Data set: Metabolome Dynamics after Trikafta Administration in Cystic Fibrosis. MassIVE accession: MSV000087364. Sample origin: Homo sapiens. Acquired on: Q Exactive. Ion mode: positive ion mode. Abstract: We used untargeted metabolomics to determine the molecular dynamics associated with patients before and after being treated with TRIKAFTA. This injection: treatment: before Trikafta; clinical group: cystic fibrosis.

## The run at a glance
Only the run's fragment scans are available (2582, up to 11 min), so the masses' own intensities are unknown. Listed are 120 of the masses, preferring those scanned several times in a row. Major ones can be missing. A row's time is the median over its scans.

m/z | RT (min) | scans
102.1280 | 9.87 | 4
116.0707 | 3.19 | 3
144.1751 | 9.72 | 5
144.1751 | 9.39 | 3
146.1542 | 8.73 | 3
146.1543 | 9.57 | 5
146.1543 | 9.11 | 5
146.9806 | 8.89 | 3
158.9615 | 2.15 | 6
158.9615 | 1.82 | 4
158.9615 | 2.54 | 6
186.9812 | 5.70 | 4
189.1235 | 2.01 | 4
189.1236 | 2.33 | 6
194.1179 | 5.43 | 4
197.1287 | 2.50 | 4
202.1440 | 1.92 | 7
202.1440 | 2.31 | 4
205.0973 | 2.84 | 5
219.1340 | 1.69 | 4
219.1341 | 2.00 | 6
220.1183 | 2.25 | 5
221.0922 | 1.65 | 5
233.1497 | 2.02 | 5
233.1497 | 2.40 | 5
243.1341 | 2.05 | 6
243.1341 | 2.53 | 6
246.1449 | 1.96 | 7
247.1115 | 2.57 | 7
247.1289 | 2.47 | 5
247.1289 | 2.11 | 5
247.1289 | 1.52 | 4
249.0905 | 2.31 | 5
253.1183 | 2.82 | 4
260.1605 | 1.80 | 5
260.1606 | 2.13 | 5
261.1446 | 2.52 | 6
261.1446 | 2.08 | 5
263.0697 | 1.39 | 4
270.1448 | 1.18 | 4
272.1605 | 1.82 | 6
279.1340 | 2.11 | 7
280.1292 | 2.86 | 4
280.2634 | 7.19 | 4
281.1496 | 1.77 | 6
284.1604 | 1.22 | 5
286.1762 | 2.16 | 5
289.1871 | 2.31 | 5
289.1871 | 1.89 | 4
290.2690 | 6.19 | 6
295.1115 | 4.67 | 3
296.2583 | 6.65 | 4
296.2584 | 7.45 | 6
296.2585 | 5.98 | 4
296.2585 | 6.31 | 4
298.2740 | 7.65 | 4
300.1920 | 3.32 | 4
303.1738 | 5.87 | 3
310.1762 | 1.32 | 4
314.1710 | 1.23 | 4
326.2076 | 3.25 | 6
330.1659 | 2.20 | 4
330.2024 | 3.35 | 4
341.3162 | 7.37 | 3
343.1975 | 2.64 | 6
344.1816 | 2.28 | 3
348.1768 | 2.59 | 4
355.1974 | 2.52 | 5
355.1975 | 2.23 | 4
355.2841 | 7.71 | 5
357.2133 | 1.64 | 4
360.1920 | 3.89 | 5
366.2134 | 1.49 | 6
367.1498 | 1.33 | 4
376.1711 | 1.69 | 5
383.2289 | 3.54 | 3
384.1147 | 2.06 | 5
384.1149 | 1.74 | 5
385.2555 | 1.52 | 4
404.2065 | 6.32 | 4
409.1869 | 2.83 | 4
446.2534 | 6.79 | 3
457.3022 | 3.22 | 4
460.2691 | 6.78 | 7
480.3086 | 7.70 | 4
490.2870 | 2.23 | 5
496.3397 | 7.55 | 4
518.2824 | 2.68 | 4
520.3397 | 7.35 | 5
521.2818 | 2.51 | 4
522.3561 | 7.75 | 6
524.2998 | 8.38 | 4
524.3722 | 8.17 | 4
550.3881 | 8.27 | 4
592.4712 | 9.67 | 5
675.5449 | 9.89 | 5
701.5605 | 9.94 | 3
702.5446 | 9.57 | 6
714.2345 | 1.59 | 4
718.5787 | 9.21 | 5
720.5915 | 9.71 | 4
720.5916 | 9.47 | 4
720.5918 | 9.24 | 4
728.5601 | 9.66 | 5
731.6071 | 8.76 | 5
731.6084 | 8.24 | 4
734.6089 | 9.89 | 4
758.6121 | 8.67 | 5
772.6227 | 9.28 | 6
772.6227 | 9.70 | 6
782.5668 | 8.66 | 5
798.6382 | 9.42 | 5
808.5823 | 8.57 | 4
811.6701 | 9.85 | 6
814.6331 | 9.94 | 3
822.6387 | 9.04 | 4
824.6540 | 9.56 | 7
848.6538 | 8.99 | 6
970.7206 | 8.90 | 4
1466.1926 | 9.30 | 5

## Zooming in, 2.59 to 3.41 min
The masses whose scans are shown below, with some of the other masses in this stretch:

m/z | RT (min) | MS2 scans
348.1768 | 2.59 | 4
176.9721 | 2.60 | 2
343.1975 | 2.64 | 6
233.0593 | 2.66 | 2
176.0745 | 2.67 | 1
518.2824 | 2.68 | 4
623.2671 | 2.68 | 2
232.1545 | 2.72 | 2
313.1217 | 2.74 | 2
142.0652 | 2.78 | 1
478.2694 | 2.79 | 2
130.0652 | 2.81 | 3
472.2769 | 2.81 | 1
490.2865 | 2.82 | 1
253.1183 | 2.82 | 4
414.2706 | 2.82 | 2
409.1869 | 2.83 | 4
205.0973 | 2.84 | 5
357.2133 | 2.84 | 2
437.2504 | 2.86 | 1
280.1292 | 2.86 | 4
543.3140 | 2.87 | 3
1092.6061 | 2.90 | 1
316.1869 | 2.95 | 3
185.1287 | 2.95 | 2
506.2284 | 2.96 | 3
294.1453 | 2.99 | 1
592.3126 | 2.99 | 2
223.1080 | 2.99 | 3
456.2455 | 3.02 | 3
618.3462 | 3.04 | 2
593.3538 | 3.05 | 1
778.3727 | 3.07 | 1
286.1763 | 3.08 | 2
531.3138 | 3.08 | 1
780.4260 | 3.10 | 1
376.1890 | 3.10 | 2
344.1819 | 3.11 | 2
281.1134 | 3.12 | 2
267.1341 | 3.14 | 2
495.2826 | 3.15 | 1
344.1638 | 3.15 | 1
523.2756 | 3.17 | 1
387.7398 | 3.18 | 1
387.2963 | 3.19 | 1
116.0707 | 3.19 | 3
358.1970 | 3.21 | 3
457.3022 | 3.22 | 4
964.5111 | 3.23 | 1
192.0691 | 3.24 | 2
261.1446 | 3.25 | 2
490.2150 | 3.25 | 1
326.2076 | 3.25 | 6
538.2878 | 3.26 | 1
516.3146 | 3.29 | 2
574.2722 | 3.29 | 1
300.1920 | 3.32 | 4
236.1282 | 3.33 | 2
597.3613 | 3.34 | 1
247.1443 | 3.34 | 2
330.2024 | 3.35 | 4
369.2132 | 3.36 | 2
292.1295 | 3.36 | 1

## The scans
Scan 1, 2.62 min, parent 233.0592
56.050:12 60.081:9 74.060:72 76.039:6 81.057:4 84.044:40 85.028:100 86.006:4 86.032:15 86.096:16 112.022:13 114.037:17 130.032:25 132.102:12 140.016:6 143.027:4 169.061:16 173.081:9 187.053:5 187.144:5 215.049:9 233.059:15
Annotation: Ion formula probably C8H13N2O4S+. (p = 0.78).
Assigned peaks:
- 233.059 = C8H13N2O4S+ (precursor)
- 215.049 = C8H11N2O3S+
- 187.053 = C7H11N2O2S+
- 173.081 = C8H13O4+
- 169.061 = C7H9N2O3+
- 143.027 = C5H7N2OS+
- 140.016 = C6H6NOS+
- 130.032 = C5H8NOS+
- 114.037 = C5H8NS+
- 112.022 = C5H6NS+
- 86.096 = C5H12N+
- 86.006 = C3H4NS+
- 85.028 = C4H5O2+
- 84.044 = C4H6NO+
- 76.039 = C2H6NO2+
- 74.060 = C3H8NO+
- 60.081 = C3H10N+
- 56.050 = C3H6N+

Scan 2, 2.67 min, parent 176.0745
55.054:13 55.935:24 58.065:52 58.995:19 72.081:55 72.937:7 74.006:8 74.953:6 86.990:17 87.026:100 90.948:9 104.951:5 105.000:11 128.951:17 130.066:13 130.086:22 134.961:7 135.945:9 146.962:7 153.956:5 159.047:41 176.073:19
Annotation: Ion C7H14NO2S+, likely [M+H]+ of C7H13NO2S; structure open. (p = 0.93).
Assigned peaks:
- 176.073 = C7H14NO2S+ (precursor)
- 159.047 = C7H11O2S+
- 130.086 = C6H12NO2+
- 105.000 = C3H5O2S+
- 87.026 = C4H7S+
- 86.990 = C3H3OS+
- 74.006 = C2H4NS+
- 72.081 = C4H10N+
- 58.995 = C2H3S+
- 58.065 = C3H8N+
- 55.054 = C4H7+
Chance of each structure for C7H13NO2S [M+H]+:
- 2-propyl-1,3-thiazolidine-4-carboxylic acid, CCCC1NC(C(=O)O)CS1 10%
- 2-propan-2-yl-1,3-thiazolidine-4-carboxylic acid, CC(C)C1NC(C(=O)O)CS1 7%
- other 83%

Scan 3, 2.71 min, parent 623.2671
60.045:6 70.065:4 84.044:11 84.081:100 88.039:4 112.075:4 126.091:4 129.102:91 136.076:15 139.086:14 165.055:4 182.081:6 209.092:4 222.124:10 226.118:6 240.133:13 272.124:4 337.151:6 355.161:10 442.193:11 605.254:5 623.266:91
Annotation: Ion C27H39N6O11+, likely [M+H]+ of C27H38N6O11; structure open. (p = 0.91).
Assigned peaks:
- 623.266 = C27H39N6O11+ (precursor)
- 605.254 = C27H37N6O10+
- 442.193 = C18H28N5O8+
- 272.124 = C11H18N3O5+
- 226.118 = C10H16N3O3+
- 222.124 = C11H16N3O2+
- 182.081 = C9H12NO3+
- 165.055 = C9H9O3+
- 139.086 = C7H11N2O+
- 136.076 = C8H10NO+
- 129.102 = C6H13N2O+
- 112.075 = C6H10NO+
- 84.081 = C5H10N+
- 84.044 = C4H6NO+
- 70.065 = C4H8N+
- 60.045 = C2H6NO+
Chance of each structure for C27H38N6O11 [M+H]+:
- NCCCCC(NC(=O)C1CCC(=O)N1)C(=O)NC(CC(=O)O)C(=O)NC(CO)C(=O)NC(Cc1ccc(O)cc1)C(=O)O (in silico) 20%
- other 80%

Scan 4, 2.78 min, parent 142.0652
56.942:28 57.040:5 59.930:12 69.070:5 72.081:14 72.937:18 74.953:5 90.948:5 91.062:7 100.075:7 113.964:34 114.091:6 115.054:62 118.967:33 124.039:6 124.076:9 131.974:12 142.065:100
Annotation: Ion formula probably C10H8N+. This ion alone may not settle the call.

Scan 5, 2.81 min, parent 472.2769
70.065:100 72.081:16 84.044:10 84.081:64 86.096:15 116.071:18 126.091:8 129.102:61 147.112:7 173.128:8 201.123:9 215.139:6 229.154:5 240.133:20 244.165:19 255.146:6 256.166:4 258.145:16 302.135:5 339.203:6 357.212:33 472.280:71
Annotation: Low-mass fragments fit 147.112 C6H15N2O2+, 129.102 C6H13N2O+, 126.091 C7H12NO+, 116.071 C5H10NO2+, 86.096 C5H12N+, 84.081 C5H10N+, 84.044 C4H6NO+, 72.081 C4H10N+, 70.065 C4H8N+. Possible markers: 86.096 (leucine or isoleucine immonium), 84.081 (lysine or pipecolate immonium), 70.065 (proline immonium). Formula candidates: C21H38N5O7+, score 0.15. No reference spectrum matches.

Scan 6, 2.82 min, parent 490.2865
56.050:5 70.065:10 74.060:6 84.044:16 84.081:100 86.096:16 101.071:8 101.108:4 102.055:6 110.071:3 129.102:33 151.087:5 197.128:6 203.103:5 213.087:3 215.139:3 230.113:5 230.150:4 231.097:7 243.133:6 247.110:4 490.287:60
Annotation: Ion formula probably C21H40N5O8+. (p = 0.89).
Assigned peaks:
- 490.287 = C21H40N5O8+ (precursor)
- 243.133 = C11H19N2O4+
- 231.097 = C9H15N2O5+
- 230.113 = C9H16N3O4+
- 203.103 = C8H15N2O4+
- 197.128 = C10H17N2O2+
- 151.087 = C8H11N2O+
- 129.102 = C6H13N2O+
- 102.055 = C4H8NO2+
- 101.071 = C4H9N2O+
- 86.096 = C5H12N+
- 84.081 = C5H10N+
- 84.044 = C4H6NO+
- 74.060 = C3H8NO+
- 70.065 = C4H8N+
- 56.050 = C3H6N+

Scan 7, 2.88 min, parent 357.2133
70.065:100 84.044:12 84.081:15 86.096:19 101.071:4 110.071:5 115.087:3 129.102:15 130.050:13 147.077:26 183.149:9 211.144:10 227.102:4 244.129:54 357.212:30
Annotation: Ion C16H29N4O5+, likely [M+H]+ of C16H28N4O5; structure open. (p = 1.00).
Assigned peaks:
- 357.212 = C16H29N4O5+ (precursor)
- 244.129 = C10H18N3O4+
- 227.102 = C10H15N2O4+
- 211.144 = C11H19N2O2+
- 183.149 = C10H19N2O+
- 147.077 = C5H11N2O3+
- 130.050 = C5H8NO3+
- 129.102 = C6H13N2O+
- 110.071 = C5H8N3+
- 86.096 = C5H12N+
- 84.081 = C5H10N+
- 84.044 = C4H6NO+
- 70.065 = C4H8N+
Chance of each structure for C16H28N4O5 [M+H]+:
- Leu-Pro-Gln, CC(C)CC(N)C(=O)N1CCCC1C(=O)NC(CCC(N)=O)C(=O)O 24%
- Ile-Pro-Gln, CCC(C)C(N)C(=O)N1CCCC1C(=O)NC(CCC(N)=O)C(=O)O 15%
- other 61%

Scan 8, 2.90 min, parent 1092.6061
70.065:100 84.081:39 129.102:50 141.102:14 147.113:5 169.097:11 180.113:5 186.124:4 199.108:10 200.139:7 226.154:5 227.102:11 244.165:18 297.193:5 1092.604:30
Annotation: Low-mass fragments fit 169.097 C8H13N2O2+, 141.102 C7H13N2O+, 129.102 C6H13N2O+, 84.081 C5H10N+, 70.065 C4H8N+. Possible markers: 84.081 (lysine or pipecolate immonium), 70.065 (proline immonium). No confident formula. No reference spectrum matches.

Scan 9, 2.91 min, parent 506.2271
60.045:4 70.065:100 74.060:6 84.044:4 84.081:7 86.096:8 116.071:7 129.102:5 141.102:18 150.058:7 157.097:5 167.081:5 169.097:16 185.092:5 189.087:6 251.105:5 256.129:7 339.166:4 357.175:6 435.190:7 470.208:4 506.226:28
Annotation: Ion C20H36N5O8S+, likely [M+H]+ of C20H35N5O8S; structure open. (p = 0.87).
Assigned peaks:
- 506.226 = C20H36N5O8S+ (precursor)
- 470.208 = C20H32N5O6S+
- 435.190 = C17H31N4O7S+
- 339.166 = C15H23N4O5+
- 256.129 = C11H18N3O4+
- 251.105 = C9H19N2O4S+
- 189.087 = C7H13N2O4+
- 185.092 = C8H13N2O3+
- 169.097 = C8H13N2O2+
- 167.081 = C8H11N2O2+
- 157.097 = C7H13N2O2+
- 150.058 = C5H12NO2S+
- 141.102 = C7H13N2O+
- 129.102 = C6H13N2O+
- 116.071 = C5H10NO2+
- 86.096 = C5H12N+
- 84.081 = C5H10N+
- 84.044 = C4H6NO+
- 74.060 = C3H8NO+
- 70.065 = C4H8N+
- 60.045 = C2H6NO+
Chance of each structure for C20H35N5O8S [M+H]+:
- CSCCC(NC(=O)C(NC(=O)C(CO)NC(=O)C1CCCN1C(=O)C(C)N)C(C)O)C(=O)O (in silico) 19%
- other 81%

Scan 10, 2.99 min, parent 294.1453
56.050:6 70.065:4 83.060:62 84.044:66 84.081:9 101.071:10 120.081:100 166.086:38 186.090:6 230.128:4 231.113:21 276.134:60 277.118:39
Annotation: [M+H]+ of C14H19N3O4; a weak lead is Gln-Phe, NC(=O)CCC(N)C(=O)NC(Cc1ccccc1)C(=O)O or something close to it. (p = 0.70).
Assigned peaks:
- 277.118 = C14H17N2O4+
- 276.134 = C14H18N3O3+
- 231.113 = C13H15N2O2+
- 230.128 = C13H16N3O+
- 166.086 = C9H12NO2+
- 120.081 = C8H10N+
- 101.071 = C4H9N2O+
- 84.081 = C5H10N+
- 84.044 = C4H6NO+
- 83.060 = C4H7N2+
- 56.050 = C3H6N+

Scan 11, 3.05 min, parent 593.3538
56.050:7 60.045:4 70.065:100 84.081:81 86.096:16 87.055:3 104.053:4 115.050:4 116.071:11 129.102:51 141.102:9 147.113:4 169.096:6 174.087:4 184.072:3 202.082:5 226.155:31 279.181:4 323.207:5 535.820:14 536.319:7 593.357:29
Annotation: Low-mass fragments fit 141.102 C7H13N2O+, 129.102 C6H13N2O+, 116.071 C5H10NO2+, 86.096 C5H12N+, 84.081 C5H10N+, 70.065 C4H8N+, 56.050 C3H6N+. Possible markers: 84.081 (lysine or pipecolate immonium), 70.065 (proline immonium). No confident formula. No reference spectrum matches.

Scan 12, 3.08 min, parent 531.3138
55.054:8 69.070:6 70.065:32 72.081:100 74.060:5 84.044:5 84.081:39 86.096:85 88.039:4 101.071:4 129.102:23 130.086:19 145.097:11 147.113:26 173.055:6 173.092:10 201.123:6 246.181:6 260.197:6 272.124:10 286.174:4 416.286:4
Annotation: Low-mass fragments fit 173.092 C7H13N2O3+, 173.055 C6H9N2O4+, 147.113 C6H15N2O2+, 145.097 C6H13N2O2+, 130.086 C6H12NO2+, 129.102 C6H13N2O+, 86.096 C5H12N+, 84.081 C5H10N+, 72.081 C4H10N+, 70.065 C4H8N+, 69.070 C5H9+, 55.054 C4H7+. Possible markers: 86.096 (leucine or isoleucine immonium), 84.081 (lysine or pipecolate immonium), 70.065 (proline immonium). Formula candidates: C23H43N6O8+, score 0.17. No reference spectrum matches.

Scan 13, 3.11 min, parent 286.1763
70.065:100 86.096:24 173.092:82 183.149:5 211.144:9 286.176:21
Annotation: [M+H]+ of C13H23N3O4; a weak lead is Ile-Pro-Gly, CCC(C)C(N)C(=O)N1CCCC1C(=O)NCC(=O)O or something close to it. (p = 0.51). Class: Carboxylic acids and derivatives.
Assigned peaks:
- 286.176 = C13H24N3O4+ (precursor)
- 211.144 = C11H19N2O2+
- 183.149 = C10H19N2O+
- 173.092 = C7H13N2O3+
- 86.096 = C5H12N+
- 70.065 = C4H8N+

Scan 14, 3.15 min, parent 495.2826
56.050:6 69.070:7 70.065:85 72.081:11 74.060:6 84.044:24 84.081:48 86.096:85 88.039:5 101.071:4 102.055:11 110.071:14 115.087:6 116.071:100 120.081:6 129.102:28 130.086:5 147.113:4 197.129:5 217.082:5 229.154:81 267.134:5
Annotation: Low-mass fragments fit 130.086 C6H12NO2+, 129.102 C6H13N2O+, 120.081 C8H10N+, 116.071 C5H10NO2+, 115.087 C5H11N2O+, 110.071 C5H8N3+, 102.055 C4H8NO2+, 88.039 C3H6NO2+, 86.096 C5H12N+, 84.081 C5H10N+, 84.044 C4H6NO+, 74.060 C3H8NO+, 72.081 C4H10N+, 70.065 C4H8N+, 69.070 C5H9+, 56.050 C3H6N+. Possible markers: 86.096 (leucine or isoleucine immonium), 84.081 (lysine or pipecolate immonium), 84.044 (glutamate or glutamine fragment). No confident formula. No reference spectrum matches.

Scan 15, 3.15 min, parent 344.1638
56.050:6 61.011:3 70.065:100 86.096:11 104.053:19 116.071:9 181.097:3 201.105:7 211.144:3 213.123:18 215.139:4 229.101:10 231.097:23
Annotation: [M+H]+ of C15H25N3O4S; probably Met-Pro-Pro, CSCCC(N)C(=O)N1CCCC1C(=O)N1CCCC1C(=O)O or a near isomer. (p = 0.74).
Assigned peaks:
- 229.101 = C10H17N2O2S+
- 215.139 = C10H19N2O3+
- 213.123 = C10H17N2O3+
- 201.105 = C9H17N2OS+
- 116.071 = C5H10NO2+
- 104.053 = C4H10NS+
- 86.096 = C5H12N+
- 70.065 = C4H8N+
- 56.050 = C3H6N+

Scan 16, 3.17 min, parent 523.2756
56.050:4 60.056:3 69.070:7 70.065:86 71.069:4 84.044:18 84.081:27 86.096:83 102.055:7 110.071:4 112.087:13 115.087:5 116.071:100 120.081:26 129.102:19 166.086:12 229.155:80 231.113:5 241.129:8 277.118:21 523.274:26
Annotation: Low-mass fragments fit 129.102 C6H13N2O+, 120.081 C8H10N+, 116.071 C5H10NO2+, 112.087 C5H10N3+, 102.055 C4H8NO2+, 86.096 C5H12N+, 84.081 C5H10N+, 84.044 C4H6NO+, 70.065 C4H8N+, 69.070 C5H9+. Possible markers: 120.081 (phenylalanine immonium), 86.096 (leucine or isoleucine immonium), 84.081 (lysine or pipecolate immonium). No confident formula. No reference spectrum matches.

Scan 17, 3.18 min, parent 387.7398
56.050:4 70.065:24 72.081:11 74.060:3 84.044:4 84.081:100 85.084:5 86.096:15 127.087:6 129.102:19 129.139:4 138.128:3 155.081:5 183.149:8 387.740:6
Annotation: Low-mass fragments fit 129.102 C6H13N2O+, 127.087 C6H11N2O+, 86.096 C5H12N+, 84.081 C5H10N+, 72.081 C4H10N+, 70.065 C4H8N+. Possible markers: 84.081 (lysine or pipecolate immonium), 70.065 (proline immonium). No confident formula. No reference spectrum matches.

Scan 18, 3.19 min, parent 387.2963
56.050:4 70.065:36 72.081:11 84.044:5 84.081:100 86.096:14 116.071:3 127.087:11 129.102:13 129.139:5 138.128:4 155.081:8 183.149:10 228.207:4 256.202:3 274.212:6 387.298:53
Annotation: Ion C19H39N4O4+, likely [M+H]+ of C19H38N4O4; structure open. (p = 0.84).
Assigned peaks:
- 387.298 = C19H39N4O4+ (precursor)
- 274.212 = C13H28N3O3+
- 228.207 = C12H26N3O+
- 183.149 = C10H19N2O+
- 155.081 = C7H11N2O2+
- 129.139 = C7H17N2+
- 129.102 = C6H13N2O+
- 127.087 = C6H11N2O+
- 86.096 = C5H12N+
- 84.081 = C5H10N+
- 84.044 = C4H6NO+
- 72.081 = C4H10N+
- 70.065 = C4H8N+
- 56.050 = C3H6N+
Chance of each structure for C19H38N4O4 [M+H]+:
- CCC(C)C(NC(=O)C(NC(=O)C(N)CCCCN(C)C)C(C)C)C(=O)O (in silico) 5%
- CC(C)CC(NC(=O)C(NC(=O)C(N)CCCCN(C)C)C(C)C)C(=O)O (in silico) 5%
- other 90%

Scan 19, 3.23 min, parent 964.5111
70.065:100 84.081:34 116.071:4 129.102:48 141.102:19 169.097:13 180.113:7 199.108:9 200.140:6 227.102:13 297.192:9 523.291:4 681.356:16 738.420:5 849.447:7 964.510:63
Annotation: Low-mass fragments fit 169.097 C8H13N2O2+, 141.102 C7H13N2O+, 129.102 C6H13N2O+, 84.081 C5H10N+, 70.065 C4H8N+. Possible markers: 84.081 (lysine or pipecolate immonium), 70.065 (proline immonium). No confident formula. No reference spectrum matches.

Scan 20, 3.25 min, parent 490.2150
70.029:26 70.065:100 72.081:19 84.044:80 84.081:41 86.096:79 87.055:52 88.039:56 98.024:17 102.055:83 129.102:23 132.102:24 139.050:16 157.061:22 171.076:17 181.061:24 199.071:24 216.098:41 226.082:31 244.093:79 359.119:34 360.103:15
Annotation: Low-mass fragments fit 171.076 C7H11N2O3+, 157.061 C6H9N2O3+, 139.050 C6H7N2O2+, 132.102 C6H14NO2+, 129.102 C6H13N2O+, 102.055 C4H8NO2+, 98.024 C4H4NO2+, 88.039 C3H6NO2+, 87.055 C3H7N2O+, 86.096 C5H12N+, 84.081 C5H10N+, 84.044 C4H6NO+, 72.081 C4H10N+, 70.065 C4H8N+, 70.029 C3H4NO+. Possible markers: 86.096 (leucine or isoleucine immonium), 84.081 (lysine or pipecolate immonium), 84.044 (glutamate or glutamine fragment). Formula candidates: C19H32N5O10+, score 0.19. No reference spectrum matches.

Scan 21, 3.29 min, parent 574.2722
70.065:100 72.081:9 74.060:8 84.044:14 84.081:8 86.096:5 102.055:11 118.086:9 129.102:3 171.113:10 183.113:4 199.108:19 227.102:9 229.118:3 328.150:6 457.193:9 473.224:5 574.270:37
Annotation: Ion C24H40N5O11+, likely [M+H]+ of C24H39N5O11; structure open. (p = 0.87).
Assigned peaks:
- 574.270 = C24H40N5O11+ (precursor)
- 473.224 = C20H33N4O9+
- 457.193 = C19H29N4O9+
- 328.150 = C14H22N3O6+
- 227.102 = C10H15N2O4+
- 199.108 = C9H15N2O3+
- 171.113 = C8H15N2O2+
- 118.086 = C5H12NO2+
- 102.055 = C4H8NO2+
- 86.096 = C5H12N+
- 84.081 = C5H10N+
- 84.044 = C4H6NO+
- 74.060 = C3H8NO+
- 72.081 = C4H10N+
- 70.065 = C4H8N+

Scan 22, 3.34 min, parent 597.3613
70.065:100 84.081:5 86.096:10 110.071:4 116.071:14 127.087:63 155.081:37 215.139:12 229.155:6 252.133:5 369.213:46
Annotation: Ion C28H49N6O8+, likely [M+H]+ of C28H48N6O8; structure open. (p = 0.88).
Assigned peaks:
- 369.213 = C17H29N4O5+
- 252.133 = C12H18N3O3+
- 229.155 = C11H21N2O3+
- 215.139 = C10H19N2O3+
- 155.081 = C7H11N2O2+
- 127.087 = C6H11N2O+
- 116.071 = C5H10NO2+
- 86.096 = C5H12N+
- 84.081 = C5H10N+
- 70.065 = C4H8N+

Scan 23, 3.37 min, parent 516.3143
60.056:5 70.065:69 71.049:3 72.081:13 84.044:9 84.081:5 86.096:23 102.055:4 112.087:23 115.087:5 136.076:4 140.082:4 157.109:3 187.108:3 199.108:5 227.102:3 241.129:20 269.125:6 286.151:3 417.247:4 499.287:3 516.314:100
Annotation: Ion C22H42N7O7+, likely [M+H]+ of C22H41N7O7; structure open. A better scan would help confirm this. (p = 0.91).
Assigned peaks:
- 516.314 = C22H42N7O7+ (precursor)
- 499.287 = C22H39N6O7+
- 286.151 = C11H20N5O4+
- 269.125 = C11H17N4O4+
- 199.108 = C9H15N2O3+
- 187.108 = C8H15N2O3+
- 157.109 = C6H13N4O+
- 140.082 = C6H10N3O+
- 136.076 = C8H10NO+
- 115.087 = C5H11N2O+
- 112.087 = C5H10N3+
- 102.055 = C4H8NO2+
- 86.096 = C5H12N+
- 84.081 = C5H10N+
- 84.044 = C4H6NO+
- 72.081 = C4H10N+
- 71.049 = C4H7O+
- 70.065 = C4H8N+
Chance of each structure for C22H41N7O7 [M+H]+:
- CC(C)CC(NC(=O)C(CCC(=O)O)NC(=O)C(CCCNC(=N)N)NC(=O)C(N)C(C)C)C(=O)O (in silico) 8%
- CCC(C)C(NC(=O)C(CCC(=O)O)NC(=O)C(CCCNC(=N)N)NC(=O)C(N)C(C)C)C(=O)O (in silico) 4%
- other 88%

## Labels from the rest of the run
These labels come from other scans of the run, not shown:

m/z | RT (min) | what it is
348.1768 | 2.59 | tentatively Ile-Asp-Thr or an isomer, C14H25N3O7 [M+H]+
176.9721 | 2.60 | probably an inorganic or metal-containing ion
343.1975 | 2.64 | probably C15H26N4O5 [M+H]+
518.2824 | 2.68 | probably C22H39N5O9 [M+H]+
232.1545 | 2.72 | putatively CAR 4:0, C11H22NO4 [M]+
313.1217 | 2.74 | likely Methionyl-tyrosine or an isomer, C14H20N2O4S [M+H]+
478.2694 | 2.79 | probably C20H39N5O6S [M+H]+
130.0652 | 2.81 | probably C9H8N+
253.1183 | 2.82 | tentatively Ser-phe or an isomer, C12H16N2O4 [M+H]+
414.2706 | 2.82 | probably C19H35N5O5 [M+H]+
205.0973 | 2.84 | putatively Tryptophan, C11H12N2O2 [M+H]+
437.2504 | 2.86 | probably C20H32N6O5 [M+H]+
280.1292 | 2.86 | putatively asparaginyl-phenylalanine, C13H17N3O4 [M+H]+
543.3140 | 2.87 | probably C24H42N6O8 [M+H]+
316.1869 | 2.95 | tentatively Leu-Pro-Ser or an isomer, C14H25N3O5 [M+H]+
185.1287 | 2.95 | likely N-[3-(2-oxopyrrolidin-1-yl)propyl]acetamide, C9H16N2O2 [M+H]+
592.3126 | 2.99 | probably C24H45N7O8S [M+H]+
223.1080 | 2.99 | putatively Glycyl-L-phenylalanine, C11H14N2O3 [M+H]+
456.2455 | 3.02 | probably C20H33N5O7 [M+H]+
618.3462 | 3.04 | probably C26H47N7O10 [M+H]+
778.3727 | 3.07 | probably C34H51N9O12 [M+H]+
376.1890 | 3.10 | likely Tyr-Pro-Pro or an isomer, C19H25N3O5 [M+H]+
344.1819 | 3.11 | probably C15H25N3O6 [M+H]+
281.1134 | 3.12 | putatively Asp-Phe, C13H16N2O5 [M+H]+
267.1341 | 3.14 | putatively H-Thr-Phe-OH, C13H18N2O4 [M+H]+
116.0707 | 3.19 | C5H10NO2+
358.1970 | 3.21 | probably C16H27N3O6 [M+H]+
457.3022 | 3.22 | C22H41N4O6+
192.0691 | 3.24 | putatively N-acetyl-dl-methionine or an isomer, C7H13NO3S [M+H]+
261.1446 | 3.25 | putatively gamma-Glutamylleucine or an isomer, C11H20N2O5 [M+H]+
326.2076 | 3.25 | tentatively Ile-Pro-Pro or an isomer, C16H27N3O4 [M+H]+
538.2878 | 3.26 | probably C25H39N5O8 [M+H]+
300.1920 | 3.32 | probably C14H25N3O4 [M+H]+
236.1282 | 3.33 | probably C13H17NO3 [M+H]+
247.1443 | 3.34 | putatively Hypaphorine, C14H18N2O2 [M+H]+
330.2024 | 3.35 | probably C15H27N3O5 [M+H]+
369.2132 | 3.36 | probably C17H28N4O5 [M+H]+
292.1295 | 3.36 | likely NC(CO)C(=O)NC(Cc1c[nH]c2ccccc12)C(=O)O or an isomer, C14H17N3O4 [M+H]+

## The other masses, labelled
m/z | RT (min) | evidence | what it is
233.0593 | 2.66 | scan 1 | tentatively C8H13N2O4S+
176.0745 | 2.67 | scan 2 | probably C7H13NO2S [M+H]+
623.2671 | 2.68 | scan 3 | probably C27H38N6O11 [M+H]+
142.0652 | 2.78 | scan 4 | tentatively C10H8N+
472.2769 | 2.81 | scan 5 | unknown
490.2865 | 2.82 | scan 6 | tentatively C21H40N5O8+
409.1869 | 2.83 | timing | probably [2M+H]+ of the molecule that gives 205.0973 (putatively Tryptophan)
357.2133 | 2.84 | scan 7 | probably C16H28N4O5 [M+H]+
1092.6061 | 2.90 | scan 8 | unknown
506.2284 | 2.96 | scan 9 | probably C20H35N5O8S [M+H]+
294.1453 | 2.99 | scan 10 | tentatively Gln-Phe or an isomer, C14H19N3O4 [M+H]+
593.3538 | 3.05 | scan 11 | unknown
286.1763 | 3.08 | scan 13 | tentatively Ile-Pro-Gly or an isomer, C13H23N3O4 [M+H]+
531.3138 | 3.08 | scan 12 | unknown
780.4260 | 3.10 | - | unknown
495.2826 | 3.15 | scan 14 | unknown
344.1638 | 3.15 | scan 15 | likely Met-Pro-Pro or an isomer, C15H25N3O4S [M+H]+
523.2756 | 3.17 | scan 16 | unknown
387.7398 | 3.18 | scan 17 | unknown
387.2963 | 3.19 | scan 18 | probably C19H38N4O4 [M+H]+
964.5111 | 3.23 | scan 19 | unknown
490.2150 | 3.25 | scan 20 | unknown
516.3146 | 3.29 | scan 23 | probably C22H41N7O7 [M+H]+
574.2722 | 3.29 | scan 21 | probably C24H39N5O11 [M+H]+
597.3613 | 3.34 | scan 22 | probably C28H48N6O8 [M+H]+

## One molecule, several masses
- At 2.84 min, 2 masses probably come from one molecule, putatively Tryptophan (C11H12N2O2): 205.0973 [M+H]+ and 409.1869 [2M+H]+.